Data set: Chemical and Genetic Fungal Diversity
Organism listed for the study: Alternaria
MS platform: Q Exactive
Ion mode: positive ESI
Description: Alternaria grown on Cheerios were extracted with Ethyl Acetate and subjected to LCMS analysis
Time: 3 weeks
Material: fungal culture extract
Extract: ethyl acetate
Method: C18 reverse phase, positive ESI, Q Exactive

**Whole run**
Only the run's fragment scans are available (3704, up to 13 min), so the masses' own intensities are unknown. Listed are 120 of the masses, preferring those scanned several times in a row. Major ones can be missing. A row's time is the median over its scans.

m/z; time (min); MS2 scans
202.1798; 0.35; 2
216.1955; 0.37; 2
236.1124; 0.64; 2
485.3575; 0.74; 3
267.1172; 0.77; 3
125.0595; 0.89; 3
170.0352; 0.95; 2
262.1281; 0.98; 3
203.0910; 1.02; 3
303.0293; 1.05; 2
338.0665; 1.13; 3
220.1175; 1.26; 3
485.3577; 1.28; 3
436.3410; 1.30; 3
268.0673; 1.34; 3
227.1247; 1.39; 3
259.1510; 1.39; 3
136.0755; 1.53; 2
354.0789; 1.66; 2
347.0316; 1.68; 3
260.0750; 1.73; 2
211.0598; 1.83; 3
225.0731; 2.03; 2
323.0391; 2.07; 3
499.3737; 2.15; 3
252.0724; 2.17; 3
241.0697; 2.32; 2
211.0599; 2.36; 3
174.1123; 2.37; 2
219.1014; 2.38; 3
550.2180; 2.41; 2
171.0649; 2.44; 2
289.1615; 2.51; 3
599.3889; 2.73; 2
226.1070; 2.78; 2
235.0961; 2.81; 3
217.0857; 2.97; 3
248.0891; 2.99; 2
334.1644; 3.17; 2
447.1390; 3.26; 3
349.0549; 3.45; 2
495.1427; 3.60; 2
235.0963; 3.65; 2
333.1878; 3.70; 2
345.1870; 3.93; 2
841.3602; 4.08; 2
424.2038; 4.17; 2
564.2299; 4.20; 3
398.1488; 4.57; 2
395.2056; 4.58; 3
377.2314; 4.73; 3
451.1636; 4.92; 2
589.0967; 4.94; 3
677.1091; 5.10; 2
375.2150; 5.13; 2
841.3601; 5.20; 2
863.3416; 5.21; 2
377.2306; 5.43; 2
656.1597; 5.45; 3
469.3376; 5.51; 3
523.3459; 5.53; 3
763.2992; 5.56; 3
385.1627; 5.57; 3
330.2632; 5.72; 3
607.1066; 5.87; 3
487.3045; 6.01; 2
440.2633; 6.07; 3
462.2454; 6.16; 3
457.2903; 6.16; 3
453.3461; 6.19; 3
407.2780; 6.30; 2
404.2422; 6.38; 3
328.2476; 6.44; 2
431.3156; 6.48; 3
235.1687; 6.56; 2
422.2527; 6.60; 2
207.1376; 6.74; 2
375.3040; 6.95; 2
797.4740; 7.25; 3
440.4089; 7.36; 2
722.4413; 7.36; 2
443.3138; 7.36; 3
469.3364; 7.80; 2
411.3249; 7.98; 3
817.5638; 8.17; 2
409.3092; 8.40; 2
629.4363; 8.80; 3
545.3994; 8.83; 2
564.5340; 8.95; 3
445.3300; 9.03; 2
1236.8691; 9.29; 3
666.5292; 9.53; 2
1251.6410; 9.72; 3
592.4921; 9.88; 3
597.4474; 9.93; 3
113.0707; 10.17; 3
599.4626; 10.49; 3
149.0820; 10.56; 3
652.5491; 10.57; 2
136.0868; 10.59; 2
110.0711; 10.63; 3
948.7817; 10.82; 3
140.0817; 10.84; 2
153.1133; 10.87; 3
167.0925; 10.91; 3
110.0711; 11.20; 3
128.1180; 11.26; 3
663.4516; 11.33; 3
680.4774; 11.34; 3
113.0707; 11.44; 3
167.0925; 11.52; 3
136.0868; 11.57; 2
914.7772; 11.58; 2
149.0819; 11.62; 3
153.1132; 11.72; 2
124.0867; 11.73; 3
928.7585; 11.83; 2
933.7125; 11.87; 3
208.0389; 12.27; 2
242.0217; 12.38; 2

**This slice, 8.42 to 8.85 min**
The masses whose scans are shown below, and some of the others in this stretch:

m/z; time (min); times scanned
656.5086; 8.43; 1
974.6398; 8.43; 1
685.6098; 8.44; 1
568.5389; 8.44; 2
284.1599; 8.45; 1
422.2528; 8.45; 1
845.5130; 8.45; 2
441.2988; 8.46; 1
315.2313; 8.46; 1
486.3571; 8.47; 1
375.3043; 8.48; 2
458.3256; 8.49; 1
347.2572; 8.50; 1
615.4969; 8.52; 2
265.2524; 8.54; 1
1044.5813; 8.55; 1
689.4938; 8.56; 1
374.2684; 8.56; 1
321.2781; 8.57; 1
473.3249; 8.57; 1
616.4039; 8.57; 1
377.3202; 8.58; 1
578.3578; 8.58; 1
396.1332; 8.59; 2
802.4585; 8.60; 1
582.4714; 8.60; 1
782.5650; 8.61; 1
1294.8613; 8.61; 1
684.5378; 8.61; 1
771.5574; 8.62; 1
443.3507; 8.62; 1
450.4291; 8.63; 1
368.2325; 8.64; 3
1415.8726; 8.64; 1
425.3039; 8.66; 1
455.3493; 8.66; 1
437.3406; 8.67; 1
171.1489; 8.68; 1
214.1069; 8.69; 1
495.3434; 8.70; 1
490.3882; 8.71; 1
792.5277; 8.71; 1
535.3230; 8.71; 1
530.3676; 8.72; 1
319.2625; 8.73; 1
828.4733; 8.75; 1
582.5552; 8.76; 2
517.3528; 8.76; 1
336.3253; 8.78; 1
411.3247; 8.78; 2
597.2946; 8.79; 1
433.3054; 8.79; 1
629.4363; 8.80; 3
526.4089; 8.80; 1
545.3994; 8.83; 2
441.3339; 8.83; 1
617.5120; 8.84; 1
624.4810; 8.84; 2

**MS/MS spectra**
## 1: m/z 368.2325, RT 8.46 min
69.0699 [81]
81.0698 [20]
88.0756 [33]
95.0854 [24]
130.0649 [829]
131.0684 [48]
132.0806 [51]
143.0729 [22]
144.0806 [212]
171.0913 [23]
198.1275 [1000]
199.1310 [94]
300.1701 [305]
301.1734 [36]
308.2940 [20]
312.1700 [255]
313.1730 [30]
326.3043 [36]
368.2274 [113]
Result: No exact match. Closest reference: Tryprostatin B, CC(C)=CCc1[nH]c2ccccc2c1CC1NC(=O)C2CCCN2C1=O ([M+H]+ 352.2020), shifted by +16.0313 (+CH4). Likely C22H29N3O2, observed as [M+H]+. Treat the relationship as a lead only.
Assigned peaks: m/z 69.0699 C5H9+; m/z 130.0649 C9H8N+; m/z 171.0913 C11H11N2+; m/z 198.1275 C14H16N+; m/z 300.1701 C17H22N3O2+ (C5H8 lost); m/z 312.1700 C18H22N3O2+ (C4H8 lost)

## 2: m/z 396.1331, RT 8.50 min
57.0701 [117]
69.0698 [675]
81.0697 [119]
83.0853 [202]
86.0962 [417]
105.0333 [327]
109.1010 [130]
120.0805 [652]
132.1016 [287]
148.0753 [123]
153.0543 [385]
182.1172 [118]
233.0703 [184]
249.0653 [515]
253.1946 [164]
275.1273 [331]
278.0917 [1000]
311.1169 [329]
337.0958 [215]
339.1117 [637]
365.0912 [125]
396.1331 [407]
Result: [M+H]+ of C24H17N3O3; best candidate, uncertain: CN1C(=O)c2ccccc2-n2c(nc3ccccc3c2=O)C12OC2c1ccccc1. Class: Pyrimidodiazepines.
Assigned peaks: m/z 81.0697 C6H9+; m/z 105.0333 C7H5O+; m/z 120.0805 C8H10N+; m/z 148.0753 C9H10NO+; m/z 153.0543 C8H9O3+; m/z 233.0703 C15H9N2O+; m/z 249.0653 C15H9N2O2+; m/z 278.0917 C16H12N3O2+; m/z 311.1169 C21H15N2O+ (C3H3NO2 lost); m/z 337.0958 C22H13N2O2+ (C2H5NO lost); m/z 339.1117 C22H15N2O2+ (C2H3NO lost); m/z 365.0912 C23H13N2O3+ (CH5N lost); m/z 396.1331 C24H18N3O3+ (precursor)
Possible structures for C24H17N3O3 [M+H]+ (probability): 53% CN1C(=O)c2ccccc2-n2c(nc3ccccc3c2=O)C12OC2c1ccccc1; 47% not listed

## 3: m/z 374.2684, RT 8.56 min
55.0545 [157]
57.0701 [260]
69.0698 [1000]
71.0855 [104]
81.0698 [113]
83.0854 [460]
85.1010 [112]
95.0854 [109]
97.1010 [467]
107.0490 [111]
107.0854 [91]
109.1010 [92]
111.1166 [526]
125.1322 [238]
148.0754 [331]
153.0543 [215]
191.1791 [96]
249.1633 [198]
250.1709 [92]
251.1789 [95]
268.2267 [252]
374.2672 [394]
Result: Composition C23H36NO3+; not identified further.
Assigned peaks: m/z 55.0545 C4H7+; m/z 57.0701 C4H9+; m/z 69.0698 C5H9+; m/z 71.0855 C5H11+; m/z 81.0698 C6H9+; m/z 83.0854 C6H11+; m/z 85.1010 C6H13+; m/z 95.0854 C7H11+; m/z 97.1010 C7H13+; m/z 107.0490 C7H7O+; m/z 107.0854 C8H11+; m/z 109.1010 C8H13+; m/z 111.1166 C8H15+; m/z 125.1322 C9H17+; m/z 148.0754 C9H10NO+; m/z 153.0543 C8H9O3+; m/z 191.1791 C14H23+; m/z 268.2267 C16H30NO2+; m/z 374.2672 C23H36NO3+ (precursor)

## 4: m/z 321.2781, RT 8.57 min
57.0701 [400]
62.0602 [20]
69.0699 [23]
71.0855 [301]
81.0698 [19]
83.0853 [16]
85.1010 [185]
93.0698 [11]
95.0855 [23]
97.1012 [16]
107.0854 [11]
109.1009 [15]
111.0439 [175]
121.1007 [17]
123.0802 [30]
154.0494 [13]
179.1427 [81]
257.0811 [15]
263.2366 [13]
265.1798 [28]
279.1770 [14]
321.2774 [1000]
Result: Ion C21H37O2+, likely [M+H]+ of C21H36O2; structure open.
Assigned peaks: m/z 57.0701 C4H9+; m/z 69.0699 C5H9+; m/z 71.0855 C5H11+; m/z 81.0698 C6H9+; m/z 83.0853 C6H11+; m/z 85.1010 C6H13+; m/z 95.0855 C7H11+; m/z 97.1012 C7H13+; m/z 111.0439 C6H7O2+; m/z 121.1007 C9H13+; m/z 123.0802 C8H11O+; m/z 179.1427 C12H19O+; m/z 321.2774 C21H37O2+ (precursor)
Possible structures for C21H36O2 [M+H]+ (probability): 26% Adipostatin A, CCCCCCCCCCCCCCCc1cc(O)cc(O)c1; 9% 3-Pentadecylcatechol, CCCCCCCCCCCCCCCc1cccc(O)c1O; 5% 2-(3,7,11-trimethyldodecyl)benzene-1,4-diol, CC(C)CCCC(C)CCCC(C)CCc1cc(O)ccc1O; 3% Adipostatin B, CC(C)CCCCCCCCCCCCc1cc(O)cc(O)c1; 57% not listed

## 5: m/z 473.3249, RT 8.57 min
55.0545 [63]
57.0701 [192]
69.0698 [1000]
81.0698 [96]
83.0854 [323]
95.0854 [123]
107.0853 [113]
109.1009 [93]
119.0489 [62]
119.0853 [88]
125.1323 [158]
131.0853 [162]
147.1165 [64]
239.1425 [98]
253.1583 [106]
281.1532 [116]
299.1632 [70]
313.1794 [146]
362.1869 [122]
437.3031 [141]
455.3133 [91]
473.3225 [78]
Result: Composition C29H45O5+; not identified further.
Assigned peaks: m/z 55.0545 C4H7+; m/z 57.0701 C4H9+; m/z 69.0698 C5H9+; m/z 81.0698 C6H9+; m/z 83.0854 C6H11+; m/z 95.0854 C7H11+; m/z 107.0853 C8H11+; m/z 109.1009 C8H13+; m/z 119.0489 C8H7O+; m/z 119.0853 C9H11+; m/z 125.1323 C9H17+; m/z 131.0853 C10H11+; m/z 147.1165 C11H15+; m/z 239.1425 C17H19O+; m/z 253.1583 C18H21O+; m/z 299.1632 C19H23O3+; m/z 313.1794 C20H25O3+; m/z 437.3031 C29H41O3+ (2 H2O lost); m/z 455.3133 C29H43O4+ (H2O lost); m/z 473.3225 C29H45O5+ (precursor)

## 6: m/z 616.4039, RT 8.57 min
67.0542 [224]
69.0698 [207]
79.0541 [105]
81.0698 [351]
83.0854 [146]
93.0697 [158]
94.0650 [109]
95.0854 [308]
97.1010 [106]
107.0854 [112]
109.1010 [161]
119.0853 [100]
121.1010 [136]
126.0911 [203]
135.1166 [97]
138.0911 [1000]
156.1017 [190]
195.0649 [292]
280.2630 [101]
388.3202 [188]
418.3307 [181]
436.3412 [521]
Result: Ion C32H58NO10+, likely [M+H]+ of C32H57NO10; structure open.
Assigned peaks: m/z 67.0542 C5H7+; m/z 69.0698 C5H9+; m/z 79.0541 C6H7+; m/z 81.0698 C6H9+; m/z 83.0854 C6H11+; m/z 93.0697 C7H9+; m/z 94.0650 C6H8N+; m/z 95.0854 C7H11+; m/z 97.1010 C7H13+; m/z 107.0854 C8H11+; m/z 109.1010 C8H13+; m/z 119.0853 C9H11+; m/z 121.1010 C9H13+; m/z 126.0911 C7H12NO+; m/z 135.1166 C10H15+; m/z 138.0911 C8H12NO+; m/z 156.1017 C8H14NO2+; m/z 195.0649 C10H11O4+; m/z 280.2630 C18H34NO+; m/z 388.3202 C25H42NO2+; m/z 418.3307 C26H44NO3+; m/z 436.3412 C26H46NO4+

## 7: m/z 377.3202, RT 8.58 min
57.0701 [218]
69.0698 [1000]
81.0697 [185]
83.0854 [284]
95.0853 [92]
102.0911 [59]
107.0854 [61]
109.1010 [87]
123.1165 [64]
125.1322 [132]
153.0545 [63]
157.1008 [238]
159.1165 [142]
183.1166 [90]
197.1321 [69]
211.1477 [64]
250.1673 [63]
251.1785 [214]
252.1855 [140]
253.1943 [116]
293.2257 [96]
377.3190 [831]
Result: Composition C28H41+; not identified further. Class: Steroids and steroid derivatives.
Assigned peaks: m/z 57.0701 C4H9+; m/z 69.0698 C5H9+; m/z 81.0697 C6H9+; m/z 83.0854 C6H11+; m/z 95.0853 C7H11+; m/z 107.0854 C8H11+; m/z 109.1010 C8H13+; m/z 123.1165 C9H15+; m/z 125.1322 C9H17+; m/z 157.1008 C12H13+; m/z 159.1165 C12H15+; m/z 183.1166 C14H15+; m/z 197.1321 C15H17+; m/z 211.1477 C16H19+; m/z 251.1785 C19H23+; m/z 253.1943 C19H25+; m/z 293.2257 C22H29+ (C6H12 lost); m/z 377.3190 C28H41+ (precursor)

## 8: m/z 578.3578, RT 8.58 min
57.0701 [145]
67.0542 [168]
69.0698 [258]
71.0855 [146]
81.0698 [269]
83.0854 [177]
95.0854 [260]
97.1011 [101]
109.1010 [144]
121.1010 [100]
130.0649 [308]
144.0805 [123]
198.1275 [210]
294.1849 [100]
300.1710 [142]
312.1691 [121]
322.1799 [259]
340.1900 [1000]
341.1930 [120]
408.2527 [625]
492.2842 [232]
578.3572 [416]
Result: Ion formula probably C34H48N3O5+.
Assigned peaks: m/z 57.0701 C4H9+; m/z 67.0542 C5H7+; m/z 69.0698 C5H9+; m/z 71.0855 C5H11+; m/z 81.0698 C6H9+; m/z 83.0854 C6H11+; m/z 95.0854 C7H11+; m/z 97.1011 C7H13+; m/z 109.1010 C8H13+; m/z 121.1010 C9H13+; m/z 130.0649 C9H8N+; m/z 144.0805 C10H10N+; m/z 198.1275 C14H16N+; m/z 294.1849 C20H24NO+; m/z 300.1710 C17H22N3O2+; m/z 312.1691 C18H22N3O2+; m/z 322.1799 C21H24NO2+; m/z 340.1900 C21H26NO3+; m/z 408.2527 C26H34NO3+; m/z 492.2842 C29H38N3O4+ (C5H10O lost); m/z 578.3572 C34H48N3O5+ (precursor)

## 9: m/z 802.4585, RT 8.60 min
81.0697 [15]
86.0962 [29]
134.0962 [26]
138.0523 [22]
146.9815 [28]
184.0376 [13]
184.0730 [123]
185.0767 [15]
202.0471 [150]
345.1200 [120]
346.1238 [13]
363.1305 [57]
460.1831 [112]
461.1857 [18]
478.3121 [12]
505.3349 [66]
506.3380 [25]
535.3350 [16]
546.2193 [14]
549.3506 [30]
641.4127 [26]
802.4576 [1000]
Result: Low-mass fragments fit 134.0962 C9H12N+, 86.0962 C5H12N+, 81.0697 C6H9+. Formula: undetermined. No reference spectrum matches.

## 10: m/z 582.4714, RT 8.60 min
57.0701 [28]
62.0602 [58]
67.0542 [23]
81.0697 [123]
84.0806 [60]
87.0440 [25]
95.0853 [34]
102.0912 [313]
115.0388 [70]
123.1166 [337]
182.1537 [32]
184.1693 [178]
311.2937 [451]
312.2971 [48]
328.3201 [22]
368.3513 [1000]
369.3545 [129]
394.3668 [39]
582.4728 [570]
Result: Composition C34H64NO6+; not identified further.
Assigned peaks: m/z 62.0602 C2H8NO+; m/z 81.0697 C6H9+; m/z 84.0806 C5H10N+; m/z 102.0912 C5H12NO+; m/z 115.0388 C5H7O3+; m/z 123.1166 C9H15+; m/z 184.1693 C11H22NO+; m/z 311.2937 C20H39O2+; m/z 368.3513 C23H46NO2+; m/z 582.4728 C34H64NO6+ (precursor)

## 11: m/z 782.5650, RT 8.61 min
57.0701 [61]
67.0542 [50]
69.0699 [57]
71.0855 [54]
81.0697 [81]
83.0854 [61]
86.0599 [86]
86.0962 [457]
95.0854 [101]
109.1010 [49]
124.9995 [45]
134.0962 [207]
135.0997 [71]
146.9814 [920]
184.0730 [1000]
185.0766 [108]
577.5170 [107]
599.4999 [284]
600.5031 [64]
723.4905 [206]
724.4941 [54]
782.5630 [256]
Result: Composition C42H82NNaO8P+; not identified further.
Assigned peaks: m/z 57.0701 C4H9+; m/z 67.0542 C5H7+; m/z 69.0699 C5H9+; m/z 71.0855 C5H11+; m/z 81.0697 C6H9+; m/z 83.0854 C6H11+; m/z 86.0599 C4H8NO+; m/z 86.0962 C5H12N+; m/z 95.0854 C7H11+; m/z 109.1010 C8H13+; m/z 134.0962 C9H12N+; m/z 146.9814 C2H5NaO4P+; m/z 599.4999 C37H68NaO4+; m/z 723.4905 C39H73NaO8P+ (C3H9N lost); m/z 782.5630 C42H82NNaO8P+ (precursor)

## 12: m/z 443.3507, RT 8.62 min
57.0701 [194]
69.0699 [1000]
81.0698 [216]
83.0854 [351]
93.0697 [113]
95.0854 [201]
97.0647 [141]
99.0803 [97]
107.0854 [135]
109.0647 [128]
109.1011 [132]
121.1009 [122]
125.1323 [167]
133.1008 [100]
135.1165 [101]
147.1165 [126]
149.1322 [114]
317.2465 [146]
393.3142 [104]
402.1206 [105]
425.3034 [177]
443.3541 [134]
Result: Ion C29H47O3+, likely [M+H]+ of C29H46O3; structure open.
Assigned peaks: m/z 57.0701 C4H9+; m/z 69.0699 C5H9+; m/z 81.0698 C6H9+; m/z 83.0854 C6H11+; m/z 93.0697 C7H9+; m/z 95.0854 C7H11+; m/z 97.0647 C6H9O+; m/z 99.0803 C6H11O+; m/z 107.0854 C8H11+; m/z 109.0647 C7H9O+; m/z 109.1011 C8H13+; m/z 121.1009 C9H13+; m/z 125.1323 C9H17+; m/z 133.1008 C10H13+; m/z 135.1165 C10H15+; m/z 147.1165 C11H15+; m/z 149.1322 C11H17+; m/z 317.2465 C21H33O2+; m/z 393.3142 C28H41O+; m/z 443.3541 C29H47O3+ (precursor)

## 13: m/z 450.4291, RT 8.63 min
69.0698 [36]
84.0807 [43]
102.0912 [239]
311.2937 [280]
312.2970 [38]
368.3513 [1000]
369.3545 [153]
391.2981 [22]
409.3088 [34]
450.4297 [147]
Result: Composition C29H56NO2+; not identified further.
Assigned peaks: m/z 84.0807 C5H10N+; m/z 102.0912 C5H12NO+; m/z 311.2937 C20H39O2+; m/z 368.3513 C23H46NO2+ (C6H10 lost); m/z 450.4297 C29H56NO2+ (precursor)

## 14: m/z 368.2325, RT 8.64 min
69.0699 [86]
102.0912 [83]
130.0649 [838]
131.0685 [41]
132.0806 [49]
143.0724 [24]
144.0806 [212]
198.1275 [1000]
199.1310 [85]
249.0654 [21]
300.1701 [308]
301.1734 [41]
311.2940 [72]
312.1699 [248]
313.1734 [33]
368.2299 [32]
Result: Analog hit: Tryprostatin B | CC(C)=CCc1[nH]c2ccccc2c1CC1NC(=O)C2CCCN2C1=O | [M+H]+ | delta +16.0313 | +CH4. Formula C22H29N3O2, [M+H]+. The link is tentative.
Assigned peaks: m/z 69.0699 C5H9+; m/z 130.0649 C9H8N+; m/z 198.1275 C14H16N+; m/z 300.1701 C17H22N3O2+ (C5H8 lost); m/z 312.1699 C18H22N3O2+ (C4H8 lost); m/z 368.2299 C22H30N3O2+ (precursor)

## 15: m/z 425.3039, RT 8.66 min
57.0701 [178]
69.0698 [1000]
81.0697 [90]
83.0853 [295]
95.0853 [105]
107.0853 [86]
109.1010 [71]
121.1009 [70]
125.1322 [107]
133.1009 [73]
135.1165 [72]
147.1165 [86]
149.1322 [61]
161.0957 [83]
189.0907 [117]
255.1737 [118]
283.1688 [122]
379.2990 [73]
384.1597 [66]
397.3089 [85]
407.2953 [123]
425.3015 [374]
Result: Composition C28H41O3+; not identified further.
Assigned peaks: m/z 57.0701 C4H9+; m/z 69.0698 C5H9+; m/z 81.0697 C6H9+; m/z 83.0853 C6H11+; m/z 95.0853 C7H11+; m/z 107.0853 C8H11+; m/z 109.1010 C8H13+; m/z 121.1009 C9H13+; m/z 125.1322 C9H17+; m/z 133.1009 C10H13+; m/z 135.1165 C10H15+; m/z 147.1165 C11H15+; m/z 149.1322 C11H17+; m/z 161.0957 C11H13O+; m/z 189.0907 C12H13O2+; m/z 255.1737 C18H23O+; m/z 283.1688 C19H23O2+; m/z 379.2990 C27H39O+ (CH2O2 lost); m/z 397.3089 C27H41O2+ (CO lost); m/z 425.3015 C28H41O3+ (precursor)

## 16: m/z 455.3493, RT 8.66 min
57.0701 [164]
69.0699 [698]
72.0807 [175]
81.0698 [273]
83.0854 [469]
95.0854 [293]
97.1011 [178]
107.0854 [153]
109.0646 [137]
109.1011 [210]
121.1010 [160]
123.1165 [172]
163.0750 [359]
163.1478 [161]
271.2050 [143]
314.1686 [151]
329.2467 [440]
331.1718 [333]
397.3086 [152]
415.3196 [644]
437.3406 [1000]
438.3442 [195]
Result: Low-mass fragments fit 163.1478 C12H19+, 123.1165 C9H15+, 121.1010 C9H13+, 109.1011 C8H13+, 109.0646 C7H9O+, 107.0854 C8H11+, 97.1011 C7H13+, 95.0854 C7H11+, 83.0854 C6H11+, 81.0698 C6H9+, 72.0807 C4H10N+, 69.0699 C5H9+, 57.0701 C4H9+. Formula: undetermined. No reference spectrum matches.

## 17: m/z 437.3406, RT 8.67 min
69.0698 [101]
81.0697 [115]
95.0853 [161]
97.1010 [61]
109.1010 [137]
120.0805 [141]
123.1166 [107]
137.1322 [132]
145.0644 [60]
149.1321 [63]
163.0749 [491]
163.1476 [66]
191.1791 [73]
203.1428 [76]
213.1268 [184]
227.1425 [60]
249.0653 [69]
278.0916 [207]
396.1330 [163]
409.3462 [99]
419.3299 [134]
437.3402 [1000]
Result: Neutral losses: H2O to 419.3299, CO to 409.3462. Low-mass fragments fit 163.1476 C12H19+, 149.1321 C11H17+, 137.1322 C10H17+, 123.1166 C9H15+, 120.0805 C8H10N+, 109.1010 C8H13+, 97.1010 C7H13+, 95.0853 C7H11+, 81.0697 C6H9+, 69.0698 C5H9+. Commonly read as 120.0805 (phenylalanine immonium), though other structures fit. Formula: undetermined. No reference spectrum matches.

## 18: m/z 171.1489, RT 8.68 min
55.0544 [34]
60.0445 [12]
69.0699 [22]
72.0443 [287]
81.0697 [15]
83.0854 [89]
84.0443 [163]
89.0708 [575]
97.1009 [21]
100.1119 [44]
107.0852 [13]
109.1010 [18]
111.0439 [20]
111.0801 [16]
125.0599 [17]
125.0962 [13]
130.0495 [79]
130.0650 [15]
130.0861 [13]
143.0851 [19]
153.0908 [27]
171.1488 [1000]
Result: Ion C9H19N2O+, likely [M+H]+ of C9H18N2O; structure open.
Assigned peaks: m/z 55.0544 C4H7+; m/z 72.0443 C3H6NO+ (C6H13N lost); m/z 83.0854 C6H11+ (C3H8N2O lost); m/z 84.0443 C4H6NO+ (C5H13N lost); m/z 89.0708 C3H9N2O+ (C6H10 lost); m/z 100.1119 C6H14N+ (C3H5NO lost); m/z 171.1488 C9H19N2O+ (precursor)
Possible structures for C9H18N2O [M+H]+ (probability): 14% 3-Cyclohexyl-1,1-dimethylurea, CN(C)C(=O)NC1CCCCC1; 86% not listed

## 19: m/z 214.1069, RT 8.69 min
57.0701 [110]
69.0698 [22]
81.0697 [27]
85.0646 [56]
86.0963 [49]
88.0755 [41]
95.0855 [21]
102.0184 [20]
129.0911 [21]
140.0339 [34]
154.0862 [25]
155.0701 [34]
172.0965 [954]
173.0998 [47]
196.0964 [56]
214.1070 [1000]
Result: Composition C10H16NO4+; not identified further.
Assigned peaks: m/z 57.0701 C4H9+; m/z 85.0646 C5H9O+; m/z 86.0963 C5H12N+; m/z 88.0755 C4H10NO+; m/z 172.0965 C8H14NO3+ (C2H2O lost); m/z 196.0964 C10H14NO3+ (H2O lost); m/z 214.1070 C10H16NO4+ (precursor)

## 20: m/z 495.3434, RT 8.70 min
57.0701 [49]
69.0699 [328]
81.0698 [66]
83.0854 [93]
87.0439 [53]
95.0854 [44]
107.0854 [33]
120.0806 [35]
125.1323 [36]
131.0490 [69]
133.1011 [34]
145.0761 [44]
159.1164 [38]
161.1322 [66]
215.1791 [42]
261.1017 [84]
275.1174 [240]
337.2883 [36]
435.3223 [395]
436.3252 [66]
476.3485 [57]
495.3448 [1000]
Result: Ion C30H48NaO4+, likely [M+Na]+ of C30H48O4; structure open. Class: Steroids and steroid derivatives.
Assigned peaks: m/z 57.0701 C4H9+; m/z 69.0699 C5H9+; m/z 81.0698 C6H9+; m/z 83.0854 C6H11+; m/z 87.0439 C4H7O2+; m/z 95.0854 C7H11+; m/z 107.0854 C8H11+; m/z 125.1323 C9H17+; m/z 131.0490 C9H7O+; m/z 133.1011 C10H13+; m/z 159.1164 C12H15+; m/z 161.1322 C12H17+; m/z 215.1791 C16H23+; m/z 337.2883 C25H37+; m/z 435.3223 C28H44NaO2+ (C2H4O2 lost); m/z 495.3448 C30H48NaO4+ (precursor)

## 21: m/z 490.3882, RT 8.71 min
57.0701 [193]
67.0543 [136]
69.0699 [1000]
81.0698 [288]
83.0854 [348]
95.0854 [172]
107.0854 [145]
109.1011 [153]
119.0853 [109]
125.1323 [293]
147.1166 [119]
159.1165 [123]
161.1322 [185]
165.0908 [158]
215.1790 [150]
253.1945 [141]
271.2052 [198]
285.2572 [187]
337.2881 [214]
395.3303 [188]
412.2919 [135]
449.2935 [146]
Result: Comes out with scan 20, and together they fit one molecule, C30H48O4, as [M+Na]+ there and [M+NH4]+ here. The ion is then C30H52NO4+.
Assigned peaks: m/z 57.0701 C4H9+; m/z 67.0543 C5H7+; m/z 69.0699 C5H9+; m/z 81.0698 C6H9+; m/z 83.0854 C6H11+; m/z 95.0854 C7H11+; m/z 107.0854 C8H11+; m/z 109.1011 C8H13+; m/z 119.0853 C9H11+; m/z 125.1323 C9H17+; m/z 147.1166 C11H15+; m/z 159.1165 C12H15+; m/z 161.1322 C12H17+; m/z 165.0908 C10H13O2+; m/z 215.1790 C16H23+; m/z 253.1945 C19H25+; m/z 271.2052 C19H27O+; m/z 285.2572 C21H33+; m/z 395.3303 C28H43O+

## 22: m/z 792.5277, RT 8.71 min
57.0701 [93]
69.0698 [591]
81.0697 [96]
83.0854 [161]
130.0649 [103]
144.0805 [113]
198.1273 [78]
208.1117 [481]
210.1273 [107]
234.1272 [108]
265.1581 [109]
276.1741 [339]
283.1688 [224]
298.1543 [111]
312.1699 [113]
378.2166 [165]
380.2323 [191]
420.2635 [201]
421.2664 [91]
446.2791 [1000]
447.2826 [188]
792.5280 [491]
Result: Low-mass fragments fit 144.0805 C10H10N+, 130.0649 C9H8N+, 83.0854 C6H11+, 81.0697 C6H9+, 69.0698 C5H9+, 57.0701 C4H9+. Formula: undetermined. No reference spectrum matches.

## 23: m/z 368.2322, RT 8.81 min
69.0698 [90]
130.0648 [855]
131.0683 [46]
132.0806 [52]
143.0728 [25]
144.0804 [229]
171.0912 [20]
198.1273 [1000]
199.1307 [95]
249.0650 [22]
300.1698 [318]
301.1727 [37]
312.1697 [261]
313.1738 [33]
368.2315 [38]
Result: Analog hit: Tryprostatin B | CC(C)=CCc1[nH]c2ccccc2c1CC1NC(=O)C2CCCN2C1=O | [M+H]+ | delta +16.0313 | +CH4. Formula C22H29N3O2, [M+H]+. The formula is firmer than the structure.
Assigned peaks: m/z 69.0698 C5H9+; m/z 130.0648 C9H8N+; m/z 171.0912 C11H11N2+; m/z 198.1273 C14H16N+; m/z 300.1698 C17H22N3O2+ (C5H8 lost); m/z 312.1697 C18H22N3O2+ (C4H8 lost); m/z 368.2315 C22H30N3O2+ (precursor)

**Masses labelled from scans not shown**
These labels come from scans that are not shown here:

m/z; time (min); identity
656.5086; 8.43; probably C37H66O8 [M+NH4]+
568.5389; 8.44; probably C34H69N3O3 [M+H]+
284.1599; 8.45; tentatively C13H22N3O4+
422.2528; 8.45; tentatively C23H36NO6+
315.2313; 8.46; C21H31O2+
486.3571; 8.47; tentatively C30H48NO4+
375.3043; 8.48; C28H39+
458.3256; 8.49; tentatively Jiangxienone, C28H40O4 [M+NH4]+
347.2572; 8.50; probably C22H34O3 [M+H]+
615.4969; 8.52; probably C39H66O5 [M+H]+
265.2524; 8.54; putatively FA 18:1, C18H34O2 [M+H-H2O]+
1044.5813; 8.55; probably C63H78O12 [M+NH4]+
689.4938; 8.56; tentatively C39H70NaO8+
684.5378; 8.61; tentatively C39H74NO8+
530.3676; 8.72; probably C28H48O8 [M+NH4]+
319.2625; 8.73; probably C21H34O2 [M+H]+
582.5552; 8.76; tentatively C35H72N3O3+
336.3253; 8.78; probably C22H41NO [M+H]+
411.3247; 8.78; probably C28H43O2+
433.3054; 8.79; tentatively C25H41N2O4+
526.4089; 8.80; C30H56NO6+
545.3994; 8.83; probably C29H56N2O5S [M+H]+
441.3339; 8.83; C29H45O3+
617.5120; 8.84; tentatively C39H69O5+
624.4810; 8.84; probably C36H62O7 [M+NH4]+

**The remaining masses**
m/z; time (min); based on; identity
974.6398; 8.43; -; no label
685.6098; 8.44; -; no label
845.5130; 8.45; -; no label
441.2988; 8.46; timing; probably [M+H]+ of the molecule that gives 458.3256 (tentatively Jiangxienone)
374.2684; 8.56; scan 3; C23H36NO3+
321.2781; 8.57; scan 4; probably C21H36O2 [M+H]+
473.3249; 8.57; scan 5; C29H45O5+
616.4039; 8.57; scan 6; probably C32H57NO10 [M+H]+
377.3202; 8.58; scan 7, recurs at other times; C28H41+ (perhaps background, or a peak's tail)
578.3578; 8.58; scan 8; tentatively C34H48N3O5+
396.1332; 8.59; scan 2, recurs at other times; tentatively CN1C(=O)c2ccccc2-n2c(nc3ccccc3c2=O)C12OC2c1ccccc1, C24H17N3O3 [M+H]+ (perhaps background, or a peak's tail)
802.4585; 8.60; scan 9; no label
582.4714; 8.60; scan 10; C34H64NO6+
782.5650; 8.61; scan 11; C42H82NNaO8P+
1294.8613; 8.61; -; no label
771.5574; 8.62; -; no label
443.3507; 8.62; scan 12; probably C29H46O3 [M+H]+
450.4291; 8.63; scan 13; C29H56NO2+
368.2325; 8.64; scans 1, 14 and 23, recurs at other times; probably C22H29N3O2 [M+H]+ (perhaps background, or a peak's tail)
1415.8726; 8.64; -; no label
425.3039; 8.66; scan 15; C28H41O3+
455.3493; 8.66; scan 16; no label
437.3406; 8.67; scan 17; no label
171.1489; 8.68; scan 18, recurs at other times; probably C9H18N2O [M+H]+ (perhaps background, or a peak's tail)
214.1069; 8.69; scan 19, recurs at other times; C10H16NO4+ (perhaps background, or a peak's tail)
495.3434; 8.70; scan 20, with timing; probably [M+Na]+ of the molecule that gives 490.3882 (C30H48O4)
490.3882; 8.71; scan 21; probably C30H48O4 [M+NH4]+
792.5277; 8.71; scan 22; no label
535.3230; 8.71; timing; probably [M+Na]+ of the molecule that gives 530.3676 (C28H48O8)
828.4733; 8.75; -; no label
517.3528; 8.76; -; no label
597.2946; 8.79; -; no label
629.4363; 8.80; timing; probably [M+Na]+ of the molecule that gives 624.4810 (C36H62O7)

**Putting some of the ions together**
- At 8.49 min, 2 masses probably come from one molecule, tentatively Jiangxienone (C28H40O4): 458.3256 [M+NH4]+ and 441.2988 [M+H]+.
- At 8.71 min, 2 masses probably come from one molecule, C30H48O4: 490.3882 [M+NH4]+ and 495.3434 [M+Na]+.
- At 8.72 min, 2 masses probably come from one molecule, C28H48O8: 530.3676 [M+NH4]+ and 535.3230 [M+Na]+.
- At 8.84 min, 2 masses probably come from one molecule, C36H62O7: 624.4810 [M+NH4]+ and 629.4363 [M+Na]+.